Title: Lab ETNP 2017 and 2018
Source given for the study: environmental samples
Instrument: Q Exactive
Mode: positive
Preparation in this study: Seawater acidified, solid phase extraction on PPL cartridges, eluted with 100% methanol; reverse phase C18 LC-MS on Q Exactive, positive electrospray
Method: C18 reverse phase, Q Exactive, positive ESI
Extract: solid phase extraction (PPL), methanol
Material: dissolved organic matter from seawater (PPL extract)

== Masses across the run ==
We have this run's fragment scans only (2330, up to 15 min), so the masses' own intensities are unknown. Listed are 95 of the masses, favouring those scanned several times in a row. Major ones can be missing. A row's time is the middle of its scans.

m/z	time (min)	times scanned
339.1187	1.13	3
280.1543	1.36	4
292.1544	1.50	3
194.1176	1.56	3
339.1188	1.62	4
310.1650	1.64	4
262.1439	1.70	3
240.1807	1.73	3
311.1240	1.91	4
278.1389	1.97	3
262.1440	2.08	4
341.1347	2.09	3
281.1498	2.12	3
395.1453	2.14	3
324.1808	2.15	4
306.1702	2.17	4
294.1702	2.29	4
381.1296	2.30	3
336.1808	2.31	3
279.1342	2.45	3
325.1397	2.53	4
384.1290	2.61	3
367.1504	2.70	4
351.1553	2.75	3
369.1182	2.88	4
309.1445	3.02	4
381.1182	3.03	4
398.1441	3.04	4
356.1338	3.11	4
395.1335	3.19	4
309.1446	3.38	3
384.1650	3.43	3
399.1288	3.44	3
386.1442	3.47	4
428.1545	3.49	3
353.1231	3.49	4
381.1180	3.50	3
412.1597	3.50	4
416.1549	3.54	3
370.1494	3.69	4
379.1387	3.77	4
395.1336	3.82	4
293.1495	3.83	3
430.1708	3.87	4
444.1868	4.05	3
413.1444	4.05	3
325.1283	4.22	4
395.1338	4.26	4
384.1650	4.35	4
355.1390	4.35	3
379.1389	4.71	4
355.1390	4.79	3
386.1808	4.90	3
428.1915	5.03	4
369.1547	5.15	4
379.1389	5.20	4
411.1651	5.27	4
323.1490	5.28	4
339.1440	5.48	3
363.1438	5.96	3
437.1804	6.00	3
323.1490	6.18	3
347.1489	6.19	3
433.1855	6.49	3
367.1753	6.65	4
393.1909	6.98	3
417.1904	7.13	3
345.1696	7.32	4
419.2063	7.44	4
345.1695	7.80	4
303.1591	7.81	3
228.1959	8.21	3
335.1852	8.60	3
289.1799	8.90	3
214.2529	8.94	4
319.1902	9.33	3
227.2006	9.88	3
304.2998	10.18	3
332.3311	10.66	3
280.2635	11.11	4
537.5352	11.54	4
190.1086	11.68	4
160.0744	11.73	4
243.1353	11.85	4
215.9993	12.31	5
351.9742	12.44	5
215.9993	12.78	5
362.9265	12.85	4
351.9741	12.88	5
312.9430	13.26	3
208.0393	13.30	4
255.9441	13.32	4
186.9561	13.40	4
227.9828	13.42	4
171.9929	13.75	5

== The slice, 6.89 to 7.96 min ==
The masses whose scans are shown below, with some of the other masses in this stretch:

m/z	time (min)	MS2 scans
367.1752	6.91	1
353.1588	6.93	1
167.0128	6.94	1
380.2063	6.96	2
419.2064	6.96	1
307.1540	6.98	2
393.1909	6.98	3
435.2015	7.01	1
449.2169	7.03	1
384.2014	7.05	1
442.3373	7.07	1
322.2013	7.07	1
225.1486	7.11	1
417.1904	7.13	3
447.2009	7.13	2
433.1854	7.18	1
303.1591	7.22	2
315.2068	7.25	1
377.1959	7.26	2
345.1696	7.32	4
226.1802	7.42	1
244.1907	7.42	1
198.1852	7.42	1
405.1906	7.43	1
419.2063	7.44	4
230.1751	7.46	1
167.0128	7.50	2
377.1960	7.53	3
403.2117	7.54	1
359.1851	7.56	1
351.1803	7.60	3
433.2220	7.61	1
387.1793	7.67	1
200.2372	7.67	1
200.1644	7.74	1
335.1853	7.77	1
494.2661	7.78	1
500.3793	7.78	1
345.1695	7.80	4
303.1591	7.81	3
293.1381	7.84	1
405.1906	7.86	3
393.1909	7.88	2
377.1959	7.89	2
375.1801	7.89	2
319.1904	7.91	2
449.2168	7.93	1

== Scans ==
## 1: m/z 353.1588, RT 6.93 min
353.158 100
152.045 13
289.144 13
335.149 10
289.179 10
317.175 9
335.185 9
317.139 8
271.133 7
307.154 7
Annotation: Tentative composition C16H26NaO7+.

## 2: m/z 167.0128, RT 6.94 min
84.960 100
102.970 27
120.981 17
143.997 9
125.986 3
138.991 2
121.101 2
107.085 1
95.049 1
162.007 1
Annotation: Likely inorganic or metal-containing ion.

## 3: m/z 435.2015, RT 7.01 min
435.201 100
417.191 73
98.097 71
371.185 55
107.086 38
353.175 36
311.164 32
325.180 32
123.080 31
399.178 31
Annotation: C23H31O8+; most likely C23H30O8 as [M+H]+. No structure assigned.
Assigned peaks: m/z 107.086 C8H11+ | m/z 123.080 C8H11O+ | m/z 311.164 C20H23O3+ | m/z 325.180 C21H25O3+ | m/z 353.175 C22H25O4+ | m/z 371.185 C22H27O5+ | m/z 417.191 C23H29O7+ | m/z 435.201 precursor

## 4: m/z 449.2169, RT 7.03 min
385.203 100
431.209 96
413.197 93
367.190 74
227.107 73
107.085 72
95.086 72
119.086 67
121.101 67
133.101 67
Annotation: Tentative composition C24H33O8+.
Assigned peaks: m/z 95.086 C7H11+ | m/z 107.085 C8H11+ | m/z 119.086 C9H11+ | m/z 121.101 C9H13+ | m/z 133.101 C10H13+ | m/z 227.107 C15H15O2+ | m/z 367.190 C23H27O4+ | m/z 413.197 C24H29O6+

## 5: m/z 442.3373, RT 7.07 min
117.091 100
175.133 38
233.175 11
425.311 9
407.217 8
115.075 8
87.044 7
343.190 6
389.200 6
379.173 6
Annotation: Likely PPG (7), CC(O)COC(C)COC(C)COC(C)COC(C)COC(C)COC(C)CO (C21H44O8, [M+NH4]+). Class: Organooxygen compounds.
Structure candidates for C21H44O8 [M+NH4]+, most likely first: PPG (7), CC(O)COC(C)COC(C)COC(C)COC(C)COC(C)COC(C)CO, p=0.71 | CC(O)COCC(C)OCC(C)OCC(C)OCC(C)OCC(C)OCC(C)O, p=0.04 | none of these, p=0.25
Assigned peaks: m/z 87.044 C4H7O2+ | m/z 115.075 C6H11O2+ | m/z 117.091 C6H13O2+ | m/z 175.133 C9H19O3+ | m/z 233.175 C12H25O4+ | m/z 425.311 C21H45O8+

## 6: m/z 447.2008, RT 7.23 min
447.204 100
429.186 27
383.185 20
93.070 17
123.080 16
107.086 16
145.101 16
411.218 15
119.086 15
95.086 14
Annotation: Tentative composition C24H31O8+.
Assigned peaks: m/z 93.070 C7H9+ | m/z 95.086 C7H11+ | m/z 107.086 C8H11+ | m/z 119.086 C9H11+ | m/z 123.080 C8H11O+ | m/z 145.101 C11H13+ | m/z 383.185 C23H27O5+ | m/z 447.204 precursor

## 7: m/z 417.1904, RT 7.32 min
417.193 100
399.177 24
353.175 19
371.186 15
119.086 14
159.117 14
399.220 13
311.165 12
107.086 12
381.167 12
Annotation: Tentative composition C23H29O7+.
Assigned peaks: m/z 107.086 C8H11+ | m/z 119.086 C9H11+ | m/z 159.117 C12H15+ | m/z 311.165 C20H23O3+ | m/z 353.175 C22H25O4+ | m/z 371.186 C22H27O5+ | m/z 417.193 precursor

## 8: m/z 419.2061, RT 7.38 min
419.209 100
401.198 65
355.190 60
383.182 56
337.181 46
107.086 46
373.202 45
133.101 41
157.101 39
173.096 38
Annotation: C23H31O7+; most likely C23H30O7 as [M+H]+. No structure assigned.
Assigned peaks: m/z 107.086 C8H11+ | m/z 133.101 C10H13+ | m/z 157.101 C12H13+ | m/z 173.096 C12H13O+ | m/z 337.181 C22H25O3+ | m/z 355.190 C22H27O4+ | m/z 419.209 precursor

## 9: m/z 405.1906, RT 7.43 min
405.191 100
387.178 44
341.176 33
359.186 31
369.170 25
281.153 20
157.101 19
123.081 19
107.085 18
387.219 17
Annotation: C22H29O7+; most likely C22H28O7 as [M+H]+. No structure assigned.
Assigned peaks: m/z 107.085 C8H11+ | m/z 123.081 C8H11O+ | m/z 157.101 C12H13+ | m/z 281.153 C19H21O2+ | m/z 341.176 C21H25O4+ | m/z 359.186 C21H27O5+ | m/z 369.170 C22H25O5+ | m/z 405.191 precursor

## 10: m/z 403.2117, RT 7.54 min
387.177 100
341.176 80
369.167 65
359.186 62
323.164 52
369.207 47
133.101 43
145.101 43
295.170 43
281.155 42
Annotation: Ion formula C23H31O6+; adduct and structure open.
Assigned peaks: m/z 133.101 C10H13+ | m/z 145.101 C11H13+ | m/z 295.170 C20H23O2+ | m/z 323.164 C21H23O3+ | m/z 341.176 C21H25O4+ | m/z 359.186 C21H27O5+

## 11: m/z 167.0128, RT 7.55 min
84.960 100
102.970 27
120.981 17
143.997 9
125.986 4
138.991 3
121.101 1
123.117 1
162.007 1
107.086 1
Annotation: Likely inorganic or metal-containing ion.

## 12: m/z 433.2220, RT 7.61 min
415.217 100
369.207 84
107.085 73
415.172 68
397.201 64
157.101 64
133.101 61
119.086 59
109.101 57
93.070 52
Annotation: C24H33O7+; most likely C24H32O7 as [M+H]+. No structure assigned.
Assigned peaks: m/z 93.070 C7H9+ | m/z 107.085 C8H11+ | m/z 109.101 C8H13+ | m/z 119.086 C9H11+ | m/z 133.101 C10H13+ | m/z 157.101 C12H13+ | m/z 369.207 C23H29O4+ | m/z 397.201 C24H29O5+

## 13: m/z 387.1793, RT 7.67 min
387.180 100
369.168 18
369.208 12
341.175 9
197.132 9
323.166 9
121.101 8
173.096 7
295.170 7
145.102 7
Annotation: Ion formula C22H27O6+; adduct and structure open. This scan alone may not settle the call.
Assigned peaks: m/z 121.101 C9H13+ | m/z 145.102 C11H13+ | m/z 173.096 C12H13O+ | m/z 197.132 C15H17+ | m/z 295.170 C20H23O2+ | m/z 341.175 C21H25O4+ | m/z 387.180 precursor

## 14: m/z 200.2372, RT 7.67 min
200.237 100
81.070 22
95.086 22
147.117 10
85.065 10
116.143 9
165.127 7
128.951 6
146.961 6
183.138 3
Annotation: Tentative composition C13H30N+.

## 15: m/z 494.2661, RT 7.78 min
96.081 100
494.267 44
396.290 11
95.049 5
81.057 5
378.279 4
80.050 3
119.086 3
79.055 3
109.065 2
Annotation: Losses from the precursor: H3PO4 to 396.290. Candidate ion formulas, none certain: C26H41NO6P+, score 0.75. Top candidate: [M+H]+ of C26H40NO6P. If C26H41NO6P+: peaks explained: 396.290 C26H38NO2+, 96.081 C6H10N+, 95.049 C6H7O+.

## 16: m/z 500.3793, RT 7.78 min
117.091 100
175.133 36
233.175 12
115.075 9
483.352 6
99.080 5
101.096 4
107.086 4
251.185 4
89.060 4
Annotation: Likely PPG (8), CC(O)COC(C)COC(C)COC(C)COC(C)COC(C)COC(C)COC(C)CO (C24H50O9, [M+NH4]+). Class: Organooxygen compounds.
Structure candidates for C24H50O9 [M+NH4]+, most likely first: PPG (8), CC(O)COC(C)COC(C)COC(C)COC(C)COC(C)COC(C)COC(C)CO, p=0.76 | OCCCOCCCOCCCOCCCOCCCOCCCOCCCOCCCO, p=0.05 | CC(O)COC(C)COC(C)COC(C)COCC(C)OCC(C)OCC(C)OCC(C)O, p=0.04 | none of these, p=0.15
Assigned peaks: m/z 99.080 C6H11O+ | m/z 101.096 C6H13O+ | m/z 115.075 C6H11O2+ | m/z 117.091 C6H13O2+ | m/z 175.133 C9H19O3+ | m/z 233.175 C12H25O4+

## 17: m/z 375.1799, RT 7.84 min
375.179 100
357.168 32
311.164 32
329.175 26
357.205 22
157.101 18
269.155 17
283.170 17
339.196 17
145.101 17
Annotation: Ion formula C21H27O6+; adduct and structure open.
Assigned peaks: m/z 145.101 C11H13+ | m/z 157.101 C12H13+ | m/z 283.170 C19H23O2+ | m/z 311.164 C20H23O3+ | m/z 329.175 C20H25O4+ | m/z 375.179 precursor

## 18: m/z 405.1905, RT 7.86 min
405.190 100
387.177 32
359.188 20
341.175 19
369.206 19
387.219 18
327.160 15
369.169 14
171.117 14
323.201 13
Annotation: C22H29O7+; most likely C22H28O7 as [M+H]+. No structure assigned.
Assigned peaks: m/z 171.117 C13H15+ | m/z 327.160 C20H23O4+ | m/z 341.175 C21H25O4+ | m/z 369.169 C22H25O5+ | m/z 405.190 precursor

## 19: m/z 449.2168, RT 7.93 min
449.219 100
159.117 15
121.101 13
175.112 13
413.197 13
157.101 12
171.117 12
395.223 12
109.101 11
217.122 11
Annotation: C24H33O8+; most likely C24H32O8 as [M+H]+. No structure assigned.
Assigned peaks: m/z 109.101 C8H13+ | m/z 121.101 C9H13+ | m/z 157.101 C12H13+ | m/z 159.117 C12H15+ | m/z 171.117 C13H15+ | m/z 175.112 C12H15O+ | m/z 217.122 C14H17O2+ | m/z 413.197 C24H29O6+ | m/z 449.219 precursor

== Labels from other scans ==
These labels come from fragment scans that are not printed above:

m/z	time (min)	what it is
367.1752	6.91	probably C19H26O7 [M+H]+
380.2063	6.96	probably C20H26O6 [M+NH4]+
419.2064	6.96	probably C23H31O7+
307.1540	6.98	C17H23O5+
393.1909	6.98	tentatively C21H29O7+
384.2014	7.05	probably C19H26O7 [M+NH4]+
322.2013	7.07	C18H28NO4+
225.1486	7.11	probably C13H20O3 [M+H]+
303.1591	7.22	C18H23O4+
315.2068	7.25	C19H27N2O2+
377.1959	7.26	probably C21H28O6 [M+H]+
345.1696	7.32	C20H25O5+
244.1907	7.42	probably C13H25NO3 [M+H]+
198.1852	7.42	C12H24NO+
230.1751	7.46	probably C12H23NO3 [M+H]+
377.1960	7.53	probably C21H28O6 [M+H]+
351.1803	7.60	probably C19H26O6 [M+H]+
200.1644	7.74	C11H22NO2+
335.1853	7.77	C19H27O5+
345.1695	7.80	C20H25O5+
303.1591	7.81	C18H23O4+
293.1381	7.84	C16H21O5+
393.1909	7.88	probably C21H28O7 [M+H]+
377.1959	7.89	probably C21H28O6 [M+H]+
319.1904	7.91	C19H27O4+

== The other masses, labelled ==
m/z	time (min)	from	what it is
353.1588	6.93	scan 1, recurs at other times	tentatively C16H26NaO7+ (perhaps background, or a peak's tail)
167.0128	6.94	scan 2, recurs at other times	probably an inorganic or metal-containing ion (perhaps background, or a peak's tail)
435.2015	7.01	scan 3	probably C23H30O8 [M+H]+
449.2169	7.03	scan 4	tentatively C24H33O8+
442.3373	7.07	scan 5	likely PPG (7), C21H44O8 [M+NH4]+, usually a lab contaminant
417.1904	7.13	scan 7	tentatively C23H29O7+
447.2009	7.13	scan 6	tentatively C24H31O8+
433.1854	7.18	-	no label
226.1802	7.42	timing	probably [M+H-H2O]+ of the molecule that gives 244.1907 (C13H25NO3)
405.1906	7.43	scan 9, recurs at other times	probably C22H28O7 [M+H]+ (perhaps background, or a peak's tail)
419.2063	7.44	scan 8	probably C23H30O7 [M+H]+
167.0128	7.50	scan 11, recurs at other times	probably an inorganic or metal-containing ion (perhaps background, or a peak's tail)
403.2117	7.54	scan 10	C23H31O6+
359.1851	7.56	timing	probably [M+H-H2O]+ of the molecule that gives 377.1960 (C21H28O6)
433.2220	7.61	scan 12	probably C24H32O7 [M+H]+
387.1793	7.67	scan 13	probably C22H27O6+
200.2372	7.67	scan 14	tentatively C13H30N+
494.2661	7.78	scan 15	no label
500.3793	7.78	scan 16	likely PPG (8), C24H50O9 [M+NH4]+, usually a lab contaminant
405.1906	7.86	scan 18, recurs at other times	probably C22H28O7 [M+H]+ (perhaps background, or a peak's tail)
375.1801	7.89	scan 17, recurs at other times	C21H27O6+ (perhaps background, or a peak's tail)
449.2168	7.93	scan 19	probably C24H32O8 [M+H]+

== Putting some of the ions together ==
- At 7.42 min, 2 masses probably come from one molecule, C13H25NO3: 244.1907 [M+H]+ and 226.1802 [M+H-H2O]+.
- At 7.53 min, 2 masses probably come from one molecule, C21H28O6: 377.1960 [M+H]+ and 359.1851 [M+H-H2O]+.